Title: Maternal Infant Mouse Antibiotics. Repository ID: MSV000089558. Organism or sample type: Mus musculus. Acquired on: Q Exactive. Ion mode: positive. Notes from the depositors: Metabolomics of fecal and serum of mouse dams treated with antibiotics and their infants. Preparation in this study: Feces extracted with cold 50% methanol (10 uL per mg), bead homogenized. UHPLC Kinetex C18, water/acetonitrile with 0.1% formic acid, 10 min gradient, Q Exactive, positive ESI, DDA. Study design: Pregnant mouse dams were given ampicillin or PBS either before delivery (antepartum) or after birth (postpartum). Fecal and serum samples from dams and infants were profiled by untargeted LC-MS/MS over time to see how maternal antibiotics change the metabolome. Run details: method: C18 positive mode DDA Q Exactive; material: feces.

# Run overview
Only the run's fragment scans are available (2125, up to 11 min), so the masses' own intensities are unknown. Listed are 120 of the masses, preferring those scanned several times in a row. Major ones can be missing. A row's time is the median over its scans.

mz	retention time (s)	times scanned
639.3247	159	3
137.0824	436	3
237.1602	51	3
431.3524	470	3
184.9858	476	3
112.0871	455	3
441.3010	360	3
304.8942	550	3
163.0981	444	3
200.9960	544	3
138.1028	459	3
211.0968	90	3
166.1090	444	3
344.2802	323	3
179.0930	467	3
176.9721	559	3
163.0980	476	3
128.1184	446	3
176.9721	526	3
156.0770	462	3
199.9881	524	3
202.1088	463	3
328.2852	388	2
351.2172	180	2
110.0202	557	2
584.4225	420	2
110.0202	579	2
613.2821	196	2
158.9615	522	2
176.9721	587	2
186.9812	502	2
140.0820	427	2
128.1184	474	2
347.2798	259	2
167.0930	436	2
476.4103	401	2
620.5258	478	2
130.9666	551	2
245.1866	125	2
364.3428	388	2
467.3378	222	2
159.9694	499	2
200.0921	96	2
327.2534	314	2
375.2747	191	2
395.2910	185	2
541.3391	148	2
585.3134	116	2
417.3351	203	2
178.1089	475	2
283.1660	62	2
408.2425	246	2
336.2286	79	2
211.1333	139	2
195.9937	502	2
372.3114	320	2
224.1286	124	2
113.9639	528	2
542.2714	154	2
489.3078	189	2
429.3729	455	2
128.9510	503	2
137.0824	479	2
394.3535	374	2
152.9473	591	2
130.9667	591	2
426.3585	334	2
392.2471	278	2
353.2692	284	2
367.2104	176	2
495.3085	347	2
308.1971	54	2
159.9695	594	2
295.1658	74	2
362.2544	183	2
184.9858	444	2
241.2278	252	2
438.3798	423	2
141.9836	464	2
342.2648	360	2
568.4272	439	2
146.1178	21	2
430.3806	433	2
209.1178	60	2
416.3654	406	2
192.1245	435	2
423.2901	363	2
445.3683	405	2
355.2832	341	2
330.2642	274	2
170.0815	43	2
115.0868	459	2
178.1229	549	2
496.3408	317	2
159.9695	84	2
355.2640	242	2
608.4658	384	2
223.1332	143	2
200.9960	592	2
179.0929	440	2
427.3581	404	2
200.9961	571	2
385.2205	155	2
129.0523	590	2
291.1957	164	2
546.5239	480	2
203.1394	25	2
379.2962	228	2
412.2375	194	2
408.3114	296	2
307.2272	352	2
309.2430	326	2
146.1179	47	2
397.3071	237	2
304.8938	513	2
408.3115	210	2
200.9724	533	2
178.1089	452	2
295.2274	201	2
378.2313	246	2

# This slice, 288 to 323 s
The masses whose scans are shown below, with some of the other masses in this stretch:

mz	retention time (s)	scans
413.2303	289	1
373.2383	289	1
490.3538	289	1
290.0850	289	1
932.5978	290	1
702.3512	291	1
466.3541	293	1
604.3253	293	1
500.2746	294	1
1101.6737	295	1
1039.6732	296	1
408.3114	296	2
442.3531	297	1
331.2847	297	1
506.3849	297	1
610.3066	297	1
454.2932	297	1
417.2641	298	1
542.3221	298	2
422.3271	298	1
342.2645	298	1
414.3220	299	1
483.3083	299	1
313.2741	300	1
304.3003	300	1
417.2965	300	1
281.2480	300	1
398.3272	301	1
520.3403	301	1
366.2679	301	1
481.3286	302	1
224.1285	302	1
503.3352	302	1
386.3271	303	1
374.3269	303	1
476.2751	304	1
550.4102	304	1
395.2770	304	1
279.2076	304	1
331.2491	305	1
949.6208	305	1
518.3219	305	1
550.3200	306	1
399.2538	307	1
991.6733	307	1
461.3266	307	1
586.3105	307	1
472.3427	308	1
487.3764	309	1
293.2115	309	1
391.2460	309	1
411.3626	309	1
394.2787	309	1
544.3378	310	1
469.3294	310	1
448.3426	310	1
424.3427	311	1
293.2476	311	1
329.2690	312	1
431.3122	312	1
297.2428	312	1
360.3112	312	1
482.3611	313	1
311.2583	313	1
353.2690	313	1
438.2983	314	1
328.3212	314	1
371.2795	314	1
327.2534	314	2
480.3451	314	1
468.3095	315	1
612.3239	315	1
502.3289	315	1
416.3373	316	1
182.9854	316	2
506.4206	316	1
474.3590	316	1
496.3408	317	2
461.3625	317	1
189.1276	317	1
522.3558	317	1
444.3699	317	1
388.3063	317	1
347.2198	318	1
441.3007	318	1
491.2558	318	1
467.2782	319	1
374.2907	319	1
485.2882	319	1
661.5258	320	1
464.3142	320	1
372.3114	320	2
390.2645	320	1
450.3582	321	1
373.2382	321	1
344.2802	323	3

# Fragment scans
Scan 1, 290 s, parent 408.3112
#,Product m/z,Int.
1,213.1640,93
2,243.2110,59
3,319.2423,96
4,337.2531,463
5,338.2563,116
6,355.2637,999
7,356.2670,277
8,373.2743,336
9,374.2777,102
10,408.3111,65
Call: [M+NH4]+ of C24H38O4; a weak lead is 7alpha-hydroxy-3-oxo-5beta-cholan-24-oate, CC(CCC(=O)O)C1CCC2C3C(O)CC4CC(=O)CCC4(C)C3CCC12C or something close to it. Confidence 0.67. Class: Steroids and steroid derivatives.

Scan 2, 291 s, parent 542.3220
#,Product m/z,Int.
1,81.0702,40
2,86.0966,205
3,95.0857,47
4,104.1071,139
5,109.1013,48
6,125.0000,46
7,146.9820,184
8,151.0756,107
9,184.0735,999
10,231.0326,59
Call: Best ion formula, uncertain: C26H50NNaO7P+. Confidence 0.84. Class: Glycerophospholipids.

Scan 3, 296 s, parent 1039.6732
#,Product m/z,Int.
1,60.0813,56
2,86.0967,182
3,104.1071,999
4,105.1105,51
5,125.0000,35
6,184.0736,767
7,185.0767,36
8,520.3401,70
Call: Best ion formula, uncertain: C52H101N2O14P2+. Confidence 0.80. Class: Glycerophospholipids.

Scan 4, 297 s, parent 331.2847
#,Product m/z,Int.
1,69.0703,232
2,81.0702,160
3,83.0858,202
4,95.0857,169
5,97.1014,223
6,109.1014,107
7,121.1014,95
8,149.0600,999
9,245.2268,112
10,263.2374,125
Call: C19H39O4+; most likely C19H38O4 as [M+H]+. No structure assigned. Confidence 0.99. Class: Fatty Acyls.
Candidates for C19H38O4 [M+H]+, with the chance of each:
methyl 9,18-dihydroxyoctadecanoate, COC(=O)CCCCCCCC(O)CCCCCCCCCO 0.14
methyl 10,18-dihydroxyoctadecanoate, COC(=O)CCCCCCCCC(O)CCCCCCCCO 0.13
methyl 9,10-dihydroxyoctadecanoate, CCCCCCCCC(O)C(O)CCCCCCCC(=O)OC 0.04
not listed 0.69

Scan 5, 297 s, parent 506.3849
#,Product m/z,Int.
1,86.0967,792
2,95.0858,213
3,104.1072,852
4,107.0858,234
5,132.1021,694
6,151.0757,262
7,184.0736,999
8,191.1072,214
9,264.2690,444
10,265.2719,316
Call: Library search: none. No formula scored well. Low-mass fragments fit 151.0757 C9H11O2+, 132.1021 C6H14NO2+, 107.0858 C8H11+, 104.1072 C5H14NO+, 86.0967 C5H12N+. Possible markers: 104.1072 (choline).

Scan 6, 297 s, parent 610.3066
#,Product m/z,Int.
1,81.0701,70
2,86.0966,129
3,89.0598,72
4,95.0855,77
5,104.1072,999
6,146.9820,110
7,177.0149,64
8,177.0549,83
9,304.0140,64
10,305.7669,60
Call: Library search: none. No formula scored well. Low-mass fragments fit 104.1072 C5H14NO+, 95.0855 C7H11+, 89.0598 C4H9O2+, 86.0966 C5H12N+, 81.0701 C6H9+. Possible markers: 104.1072 (choline).

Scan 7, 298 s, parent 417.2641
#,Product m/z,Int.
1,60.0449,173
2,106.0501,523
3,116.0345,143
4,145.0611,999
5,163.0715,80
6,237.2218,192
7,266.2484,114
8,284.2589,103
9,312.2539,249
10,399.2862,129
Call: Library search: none. No formula scored well. Low-mass fragments fit 145.0611 C5H9N2O3+, 116.0345 C4H6NO3+, 106.0501 C3H8NO3+, 60.0449 C2H6NO+.

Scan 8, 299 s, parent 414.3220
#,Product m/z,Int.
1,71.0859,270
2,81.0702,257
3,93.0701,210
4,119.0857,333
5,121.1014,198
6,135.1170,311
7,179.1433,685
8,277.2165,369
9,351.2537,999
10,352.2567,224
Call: C23H44NO5+; most likely C23H40O5 as [M+NH4]+. No structure assigned. Confidence 0.87.

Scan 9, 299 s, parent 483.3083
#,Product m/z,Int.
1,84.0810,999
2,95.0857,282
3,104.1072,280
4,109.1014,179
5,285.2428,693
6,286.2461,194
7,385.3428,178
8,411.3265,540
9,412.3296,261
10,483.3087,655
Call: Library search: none. No formula scored well. Low-mass fragments fit 109.1014 C8H13+, 104.1072 C5H14NO+, 95.0857 C7H11+, 84.0810 C5H10N+. Possible markers: 104.1072 (choline), 84.0810 (lysine or pipecolate immonium).

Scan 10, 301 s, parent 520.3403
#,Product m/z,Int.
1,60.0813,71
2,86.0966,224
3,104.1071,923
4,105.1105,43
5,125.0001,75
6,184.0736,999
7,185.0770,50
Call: lysophosphatidylcholine; LPC 18:2; C26H50NO7P; [M+H]+. The chain is known only by its carbons and double bonds.

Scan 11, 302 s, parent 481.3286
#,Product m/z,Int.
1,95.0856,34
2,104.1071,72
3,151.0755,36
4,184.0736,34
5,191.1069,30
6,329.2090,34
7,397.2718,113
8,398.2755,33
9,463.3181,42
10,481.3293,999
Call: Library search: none. Tentative formulas, best first: C26H45N2O6+, score 0.52. If right, neutral C26H44N2O6, [M+H]+. Precursor loses H2O to 463.3181. Low-mass fragments fit 104.1071 C5H14NO+, 95.0856 C7H11+. Possible markers: 104.1071 (choline).

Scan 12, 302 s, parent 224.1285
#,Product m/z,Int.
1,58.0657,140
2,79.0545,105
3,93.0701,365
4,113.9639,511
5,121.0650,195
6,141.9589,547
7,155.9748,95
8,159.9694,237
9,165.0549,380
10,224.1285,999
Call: The ion is C12H18NO3+.

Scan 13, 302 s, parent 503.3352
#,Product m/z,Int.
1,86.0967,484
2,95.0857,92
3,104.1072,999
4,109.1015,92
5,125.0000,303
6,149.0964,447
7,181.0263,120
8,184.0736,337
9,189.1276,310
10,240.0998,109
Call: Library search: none. No formula scored well. Low-mass fragments fit 149.0964 C10H13O+, 109.1015 C8H13+, 104.1072 C5H14NO+, 95.0857 C7H11+, 86.0967 C5H12N+. Possible markers: 104.1072 (choline).

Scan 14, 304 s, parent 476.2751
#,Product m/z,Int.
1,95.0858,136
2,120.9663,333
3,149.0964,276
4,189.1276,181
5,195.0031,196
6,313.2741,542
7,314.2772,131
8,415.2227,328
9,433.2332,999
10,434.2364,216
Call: Likely the lipid LPE 16:0 (C21H44NO7P, [M+Na]+). Confidence 0.90.

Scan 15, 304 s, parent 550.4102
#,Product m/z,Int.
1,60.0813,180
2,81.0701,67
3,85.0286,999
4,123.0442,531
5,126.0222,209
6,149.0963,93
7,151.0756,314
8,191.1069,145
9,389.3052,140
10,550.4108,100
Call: C32H56NO6+; most likely C32H55NO6 as [M+H]+. No structure assigned. This scan alone may not settle the call. Confidence 0.90.
Candidates for C32H55NO6 [M+H]+, with the chance of each:
C[N+](C)(C)CC(CC(=O)[O-])OC(=O)CCCCCCCCCCCCCCCCCCc1cc(O)cc(O)c1 (in silico) 0.18
not listed 0.82

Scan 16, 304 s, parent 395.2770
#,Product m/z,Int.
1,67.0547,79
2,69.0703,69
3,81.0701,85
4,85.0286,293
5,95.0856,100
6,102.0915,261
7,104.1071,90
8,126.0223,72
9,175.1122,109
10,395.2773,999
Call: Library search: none. No formula scored well. Low-mass fragments fit 104.1071 C5H14NO+, 102.0915 C5H12NO+, 95.0856 C7H11+, 85.0286 C4H5O2+, 81.0701 C6H9+. Possible markers: 104.1071 (choline).

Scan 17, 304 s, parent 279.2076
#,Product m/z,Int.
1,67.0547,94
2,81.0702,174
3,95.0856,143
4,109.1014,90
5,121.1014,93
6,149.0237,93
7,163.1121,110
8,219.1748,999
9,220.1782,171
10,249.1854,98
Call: C16H27N2O2+; most likely C16H26N2O2 as [M+H]+. No structure assigned. Confidence 0.77.
Candidates for C16H26N2O2 [M+H]+, with the chance of each:
(3,5-ditert-butyl-4-hydroxyphenyl)methylurea, CC(C)(C)c1cc(CNC(N)=O)cc(C(C)(C)C)c1O 0.22
CN(Cc1cc(C(C)(C)C)c(O)c(C(C)(C)C)c1)N=O (in silico) 0.03
not listed 0.75

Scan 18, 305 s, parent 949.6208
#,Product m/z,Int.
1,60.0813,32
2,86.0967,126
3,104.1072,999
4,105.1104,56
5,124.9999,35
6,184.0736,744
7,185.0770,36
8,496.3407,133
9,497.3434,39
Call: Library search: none. No formula scored well. Low-mass fragments fit 104.1072 C5H14NO+, 86.0967 C5H12N+. Possible markers: 104.1072 (choline).

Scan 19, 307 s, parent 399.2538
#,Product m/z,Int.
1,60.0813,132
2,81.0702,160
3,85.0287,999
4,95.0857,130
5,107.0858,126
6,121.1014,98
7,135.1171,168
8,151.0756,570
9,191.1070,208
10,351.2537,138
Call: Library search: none. No formula scored well. Low-mass fragments fit 151.0756 C9H11O2+, 135.1171 C10H15+, 85.0287 C4H5O2+, 81.0702 C6H9+, 60.0813 C3H10N+. Possible markers: 85.0287 (the acylcarnitine marker).

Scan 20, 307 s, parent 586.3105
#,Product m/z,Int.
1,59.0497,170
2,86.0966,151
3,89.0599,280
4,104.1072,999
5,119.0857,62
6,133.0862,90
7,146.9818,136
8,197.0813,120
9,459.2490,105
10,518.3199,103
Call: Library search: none. No formula scored well. Low-mass fragments fit 133.0862 C6H13O3+, 104.1072 C5H14NO+, 89.0599 C4H9O2+, 86.0966 C5H12N+, 59.0497 C3H7O+. Possible markers: 104.1072 (choline), 89.0599 (polyethylene glycol unit).

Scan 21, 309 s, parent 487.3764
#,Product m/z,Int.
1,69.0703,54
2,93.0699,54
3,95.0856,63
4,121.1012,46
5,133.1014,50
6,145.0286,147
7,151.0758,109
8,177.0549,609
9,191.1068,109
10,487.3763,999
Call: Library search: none. Tentative formulas, best first: C29H52NaO4+, score 0.08. Low-mass fragments fit 151.0758 C9H11O2+, 133.1014 C10H13+, 95.0856 C7H11+, 93.0699 C7H9+, 69.0703 C5H9+.

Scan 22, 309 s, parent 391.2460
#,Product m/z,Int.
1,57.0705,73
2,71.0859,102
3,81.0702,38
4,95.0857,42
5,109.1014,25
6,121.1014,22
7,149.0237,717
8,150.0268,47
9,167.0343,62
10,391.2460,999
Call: C21H36NaO5+; most likely C21H36O5 as [M+Na]+. No structure assigned. This scan alone may not settle the call. Confidence 0.88.

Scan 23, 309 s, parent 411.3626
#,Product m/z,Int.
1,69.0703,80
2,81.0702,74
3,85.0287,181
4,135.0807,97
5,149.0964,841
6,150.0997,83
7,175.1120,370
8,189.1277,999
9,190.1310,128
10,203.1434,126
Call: [M+H]+ of C29H46O; a weak lead is CC(C)=CCCC(C)CCCC(C)=CCCC1(C)CCc2cc(C)c(C)c(C)c2O1 or something close to it. Confidence 0.51. Class: Prenol lipids.
Candidates, with the chance of each:
CC(C)=CCCC(C)CCCC(C)=CCCC1(C)CCc2cc(C)c(C)c(C)c2O1 as [M+H]+ 0.09
CC(C)=CCCC(C)CCCC(C)CCCC1(C)CCc2c(C)c(O)c(C)c(C)c2O1 as [M+H-H2O]+ 0.06
CC(C)=CCCC(C)CCCC(C)=CCCC1(C)CCc2c(C)cc(C)c(C)c2O1 as [M+H]+ (in silico) 0.03
not listed 0.82

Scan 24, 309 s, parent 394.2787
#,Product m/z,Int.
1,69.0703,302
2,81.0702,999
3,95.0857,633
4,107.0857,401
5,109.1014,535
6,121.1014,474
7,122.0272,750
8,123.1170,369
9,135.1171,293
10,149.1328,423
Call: [M+H]+ of C23H39NO2S; best candidate, uncertain: S-geranylgeranyl-cysteine, CC(C)=CCCC(C)=CCCC(C)=CCCC(C)=CCSCC(N)C(=O)O. Confidence 0.59. Class: Prenol lipids.
Candidates for C23H39NO2S [M+H]+, with the chance of each:
S-geranylgeranyl-cysteine, CC(C)=CCCC(C)=CCCC(C)=CCCC(C)=CCSCC(N)C(=O)O 0.59
CC(C)=CCCC(C)=CCC(C=C(C)CCC=C(C)C)SCC(N)C(=O)O 0.06
CC(C)=CCCC(C)=CCCC(C)=CCCC(C)=CCNC(CS)C(=O)O 0.05
CC(C)=CCCC(C)=CCCC(C)=CCCC(C)=CCOC(=O)C(N)CS 0.03
not listed 0.27

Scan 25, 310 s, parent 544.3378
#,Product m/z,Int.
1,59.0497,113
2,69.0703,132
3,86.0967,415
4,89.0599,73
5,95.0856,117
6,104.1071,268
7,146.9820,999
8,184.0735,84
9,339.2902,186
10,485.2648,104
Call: Likely the lipid LPC 18:1 (C26H52NO7P, [M+Na]+). Confidence 0.89.

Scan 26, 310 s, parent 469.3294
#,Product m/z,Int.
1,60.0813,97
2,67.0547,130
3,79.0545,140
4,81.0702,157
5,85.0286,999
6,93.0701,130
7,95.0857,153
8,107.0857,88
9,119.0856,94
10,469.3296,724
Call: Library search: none. Tentative formulas, best first: C23H50O7P+, score 0.27; C25H45N2O6+, score 0.08. Low-mass fragments fit 95.0857 C7H11+, 93.0701 C7H9+, 85.0286 C4H5O2+, 81.0702 C6H9+, 79.0545 C6H7+. Possible markers: 85.0286 (the acylcarnitine marker).

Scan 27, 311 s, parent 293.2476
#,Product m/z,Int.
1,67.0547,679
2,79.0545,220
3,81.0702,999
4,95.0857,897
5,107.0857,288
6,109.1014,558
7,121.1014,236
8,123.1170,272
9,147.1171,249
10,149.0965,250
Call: A weak lead: FA 18:3 methyl ester, C19H32O2, [M+H]+. Confidence 0.83.

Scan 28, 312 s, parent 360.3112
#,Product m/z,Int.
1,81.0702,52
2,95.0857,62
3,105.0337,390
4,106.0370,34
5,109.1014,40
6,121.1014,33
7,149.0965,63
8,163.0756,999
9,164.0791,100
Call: The ion is C20H42NO4+. Another ion of the same compound would help confirm this.

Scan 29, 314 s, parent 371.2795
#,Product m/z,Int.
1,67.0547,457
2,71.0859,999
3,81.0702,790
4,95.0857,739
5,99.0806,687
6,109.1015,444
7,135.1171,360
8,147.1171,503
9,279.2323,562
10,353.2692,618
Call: Formula only (level 4): C21H38O5, [M+H]+.

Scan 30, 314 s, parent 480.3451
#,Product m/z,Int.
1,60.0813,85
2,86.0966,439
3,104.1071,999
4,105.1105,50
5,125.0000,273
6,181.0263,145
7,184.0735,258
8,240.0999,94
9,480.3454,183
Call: The ion is C24H51NO6P+. Confidence 1.00. Class: Glycerophospholipids.

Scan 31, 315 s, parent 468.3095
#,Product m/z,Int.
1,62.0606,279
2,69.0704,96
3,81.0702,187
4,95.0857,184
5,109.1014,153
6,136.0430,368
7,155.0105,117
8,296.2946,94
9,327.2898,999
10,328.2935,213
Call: Fragments are those of a lysophosphatidylethanolamine. Mass fits LPE 17:0, C22H46NO7P, as [M+H]+. Branching and the place of the chain on the backbone are not determined.

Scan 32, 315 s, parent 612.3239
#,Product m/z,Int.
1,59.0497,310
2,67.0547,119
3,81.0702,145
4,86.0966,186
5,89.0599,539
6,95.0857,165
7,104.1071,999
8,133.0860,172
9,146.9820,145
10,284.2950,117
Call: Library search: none. Tentative formulas, best first: C27H50NO14+, score 0.88. Low-mass fragments fit 133.0860 C6H13O3+, 104.1071 C5H14NO+, 89.0599 C4H9O2+, 86.0966 C5H12N+, 59.0497 C3H7O+. Possible markers: 133.0860 (polyethylene glycol unit), 104.1071 (choline), 89.0599 (polyethylene glycol unit).

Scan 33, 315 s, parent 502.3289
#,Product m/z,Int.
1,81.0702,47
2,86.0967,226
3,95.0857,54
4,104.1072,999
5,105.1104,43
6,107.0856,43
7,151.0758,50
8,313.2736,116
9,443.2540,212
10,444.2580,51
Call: [M+Na]+ of C24H50NO6P. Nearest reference: LPC O-16:1; the fit is partial. Belongs to ether lysophosphatidylcholine.

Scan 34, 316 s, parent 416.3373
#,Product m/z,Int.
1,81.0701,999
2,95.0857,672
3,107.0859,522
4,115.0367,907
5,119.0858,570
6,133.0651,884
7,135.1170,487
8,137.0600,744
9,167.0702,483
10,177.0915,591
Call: Best ion formula, uncertain: C23H46NO5+. Another ion of the same compound would help confirm this. Confidence 0.68.

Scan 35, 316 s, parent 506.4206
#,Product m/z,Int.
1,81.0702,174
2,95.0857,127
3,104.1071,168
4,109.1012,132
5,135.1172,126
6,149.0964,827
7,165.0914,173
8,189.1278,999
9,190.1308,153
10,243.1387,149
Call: Best ion formula, uncertain: C31H56NO4+. Confidence 0.69.

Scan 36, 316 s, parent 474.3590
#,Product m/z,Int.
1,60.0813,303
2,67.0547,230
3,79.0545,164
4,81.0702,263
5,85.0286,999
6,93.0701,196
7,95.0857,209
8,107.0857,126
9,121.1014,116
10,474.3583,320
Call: The ion is C29H48NO4+. Confidence 1.00. Class: Fatty Acyls.

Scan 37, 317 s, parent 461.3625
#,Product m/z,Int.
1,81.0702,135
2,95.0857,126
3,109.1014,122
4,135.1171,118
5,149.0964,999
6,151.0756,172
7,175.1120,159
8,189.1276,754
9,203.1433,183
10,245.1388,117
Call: Best ion formula, uncertain: C29H49O4+. Confidence 0.70.

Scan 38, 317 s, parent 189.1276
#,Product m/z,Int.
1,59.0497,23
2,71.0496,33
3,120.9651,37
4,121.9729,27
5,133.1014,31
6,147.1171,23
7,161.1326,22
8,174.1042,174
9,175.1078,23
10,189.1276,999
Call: The ion is C13H17O+. Confidence 0.91.
Candidates for C13H16O [M+H]+, with the chance of each:
12-methyl-5-oxatricyclo[7.3.1.02,6]trideca-1,6,8-triene, CC1CCC2=CC=C3OCCC3=C1C2 0.21
4,7,9-trimethylspiro[4.5]deca-3,6,9-trien-8-one, CC1=CC2(C=C(C)C1=O)CCC=C2C 0.17
not listed 0.62

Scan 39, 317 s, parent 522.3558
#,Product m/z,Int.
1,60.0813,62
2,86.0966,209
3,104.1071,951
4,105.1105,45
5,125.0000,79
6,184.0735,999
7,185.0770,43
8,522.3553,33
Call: Fragments are those of a lysophosphatidylcholine. Mass fits LPC 18:1, C26H52NO7P, as [M+H]+.

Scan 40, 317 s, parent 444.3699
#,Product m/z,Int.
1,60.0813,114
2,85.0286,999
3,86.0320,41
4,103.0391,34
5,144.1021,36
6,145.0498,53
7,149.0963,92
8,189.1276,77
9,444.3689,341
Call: acylcarnitine; CAR 18:0;O; C25H49NO5; [M+H]+.

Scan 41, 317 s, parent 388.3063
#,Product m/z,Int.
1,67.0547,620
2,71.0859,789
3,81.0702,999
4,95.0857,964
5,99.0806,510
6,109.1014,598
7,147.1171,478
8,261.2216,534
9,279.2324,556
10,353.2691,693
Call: Comes out with scan 29, and together they fit one molecule, C21H38O5, as [M+H]+ there and [M+NH4]+ here. The ion is then C21H42NO5+.

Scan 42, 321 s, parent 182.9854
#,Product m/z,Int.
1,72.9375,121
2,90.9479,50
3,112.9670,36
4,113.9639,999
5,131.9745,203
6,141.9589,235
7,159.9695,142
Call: Reads as inorganic or metal-containing ion. Confidence 0.80.

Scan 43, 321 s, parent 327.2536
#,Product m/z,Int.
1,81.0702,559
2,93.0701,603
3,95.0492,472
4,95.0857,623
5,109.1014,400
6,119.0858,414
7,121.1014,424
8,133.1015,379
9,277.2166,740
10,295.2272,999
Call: C19H35O4+; most likely C19H34O4 as [M+H]+. No structure assigned. Confidence 0.93.

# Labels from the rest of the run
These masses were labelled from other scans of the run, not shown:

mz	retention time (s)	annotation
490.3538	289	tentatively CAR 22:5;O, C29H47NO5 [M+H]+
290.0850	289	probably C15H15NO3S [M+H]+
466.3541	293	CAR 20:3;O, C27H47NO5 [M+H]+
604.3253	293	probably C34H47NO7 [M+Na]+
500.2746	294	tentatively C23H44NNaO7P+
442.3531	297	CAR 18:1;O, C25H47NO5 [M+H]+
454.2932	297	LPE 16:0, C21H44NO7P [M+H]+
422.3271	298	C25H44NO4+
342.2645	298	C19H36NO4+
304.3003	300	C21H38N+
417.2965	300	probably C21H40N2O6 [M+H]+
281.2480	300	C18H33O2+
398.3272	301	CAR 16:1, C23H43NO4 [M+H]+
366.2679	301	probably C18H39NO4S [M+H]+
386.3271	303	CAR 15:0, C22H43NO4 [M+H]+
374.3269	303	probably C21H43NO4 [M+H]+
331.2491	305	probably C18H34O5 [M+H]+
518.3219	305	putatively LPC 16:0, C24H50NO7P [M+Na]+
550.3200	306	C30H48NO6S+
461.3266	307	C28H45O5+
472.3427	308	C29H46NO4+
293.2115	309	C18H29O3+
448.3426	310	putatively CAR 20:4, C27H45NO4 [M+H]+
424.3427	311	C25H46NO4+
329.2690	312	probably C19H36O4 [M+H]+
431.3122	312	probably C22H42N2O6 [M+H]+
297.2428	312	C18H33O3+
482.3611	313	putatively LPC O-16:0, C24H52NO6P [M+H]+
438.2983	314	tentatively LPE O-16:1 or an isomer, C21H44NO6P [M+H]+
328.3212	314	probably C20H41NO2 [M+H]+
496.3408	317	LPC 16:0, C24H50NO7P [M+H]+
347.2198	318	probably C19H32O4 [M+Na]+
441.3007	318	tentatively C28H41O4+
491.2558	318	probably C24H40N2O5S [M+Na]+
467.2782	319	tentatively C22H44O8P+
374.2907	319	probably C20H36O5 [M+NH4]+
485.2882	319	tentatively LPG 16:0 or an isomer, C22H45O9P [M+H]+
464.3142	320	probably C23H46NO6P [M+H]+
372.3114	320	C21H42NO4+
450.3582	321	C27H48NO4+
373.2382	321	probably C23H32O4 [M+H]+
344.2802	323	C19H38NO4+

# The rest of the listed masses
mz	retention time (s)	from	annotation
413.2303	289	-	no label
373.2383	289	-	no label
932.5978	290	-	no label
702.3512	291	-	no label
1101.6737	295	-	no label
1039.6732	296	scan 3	tentatively C52H101N2O14P2+
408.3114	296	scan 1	tentatively 7alpha-hydroxy-3-oxo-5beta-cholan-24-oate or an isomer, C24H38O4 [M+NH4]+
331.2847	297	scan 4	probably C19H38O4 [M+H]+
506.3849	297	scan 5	no label
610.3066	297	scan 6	no label
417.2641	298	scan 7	no label
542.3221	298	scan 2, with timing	probably [M+Na]+ of the molecule that gives 520.3403 (LPC 18:2)
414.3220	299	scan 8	probably C23H40O5 [M+NH4]+
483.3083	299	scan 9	no label
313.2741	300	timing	probably [M+H-H2O]+ of the molecule that gives 331.2847 (C19H38O4)
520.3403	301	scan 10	LPC 18:2, C26H50NO7P [M+H]+
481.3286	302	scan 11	no label
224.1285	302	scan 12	probably C12H18NO3+
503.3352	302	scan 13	no label
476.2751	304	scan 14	likely LPE 16:0, C21H44NO7P [M+Na]+
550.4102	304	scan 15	probably C32H55NO6 [M+H]+
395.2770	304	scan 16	no label
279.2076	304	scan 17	probably C16H26N2O2 [M+H]+
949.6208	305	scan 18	no label
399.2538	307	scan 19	no label
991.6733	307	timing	probably [2M+H]+ of the molecule that gives 518.3219 (putatively LPC 16:0)
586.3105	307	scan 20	no label
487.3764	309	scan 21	no label
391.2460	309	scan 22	probably C21H36O5 [M+Na]+
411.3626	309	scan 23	tentatively CC(C)=CCCC(C)CCCC(C)=CCCC1(C)CCc2cc(C)c(C)c(C)c2O1 or an isomer, C29H46O [M+H]+
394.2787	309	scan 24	tentatively S-geranylgeranyl-cysteine, C23H39NO2S [M+H]+
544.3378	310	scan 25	likely LPC 18:1, C26H52NO7P [M+Na]+
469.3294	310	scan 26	no label
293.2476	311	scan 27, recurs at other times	tentatively FA 18:3 methyl ester, C19H32O2 [M+H]+ (perhaps background, or a peak's tail)
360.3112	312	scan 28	probably C20H42NO4+
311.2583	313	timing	probably [M+H-H2O]+ of the molecule that gives 329.2690 (C19H36O4)
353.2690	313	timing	probably [M+H-H2O]+ of the molecule that gives 371.2795 (C21H38O5)
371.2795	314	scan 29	probably C21H38O5 [M+H]+
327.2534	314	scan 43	probably C19H34O4 [M+H]+
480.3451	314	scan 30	C24H51NO6P+
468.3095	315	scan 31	LPE 17:0, C22H46NO7P [M+H]+
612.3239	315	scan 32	no label
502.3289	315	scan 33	tentatively LPC O-16:1 or an isomer, C24H50NO6P [M+Na]+
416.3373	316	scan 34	tentatively C23H46NO5+
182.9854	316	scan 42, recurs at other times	probably an inorganic or metal-containing ion (perhaps background, or a peak's tail)
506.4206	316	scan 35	tentatively C31H56NO4+
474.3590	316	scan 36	C29H48NO4+
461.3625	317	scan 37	tentatively C29H49O4+
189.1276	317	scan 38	C13H17O+
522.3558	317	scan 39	LPC 18:1, C26H52NO7P [M+H]+
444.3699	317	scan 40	CAR 18:0;O, C25H49NO5 [M+H]+
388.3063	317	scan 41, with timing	probably [M+NH4]+ of the molecule that gives 371.2795 (C21H38O5)
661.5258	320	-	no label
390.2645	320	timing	probably [M+NH4]+ of the molecule that gives 373.2382 (C23H32O4)

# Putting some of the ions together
- At 297 s, 2 masses probably come from one molecule, C19H38O4: 331.2847 [M+H]+ and 313.2741 [M+H-H2O]+.
- At 301 s, 2 masses probably come from one molecule, LPC 18:2 (C26H50NO7P): 520.3403 [M+H]+ and 542.3221 [M+Na]+.
- At 305 s, 2 masses probably come from one molecule, putatively LPC 16:0 (C24H50NO7P): 518.3219 [M+Na]+ and 991.6733 [2M+H]+.
- At 312 s, 2 masses probably come from one molecule, C19H36O4: 329.2690 [M+H]+ and 311.2583 [M+H-H2O]+.
- At 314 s, 3 masses probably come from one molecule, C21H38O5: 371.2795 [M+H]+, 388.3063 [M+NH4]+ and 353.2690 [M+H-H2O]+.
- At 321 s, 2 masses probably come from one molecule, C23H32O4: 373.2382 [M+H]+ and 390.2645 [M+NH4]+.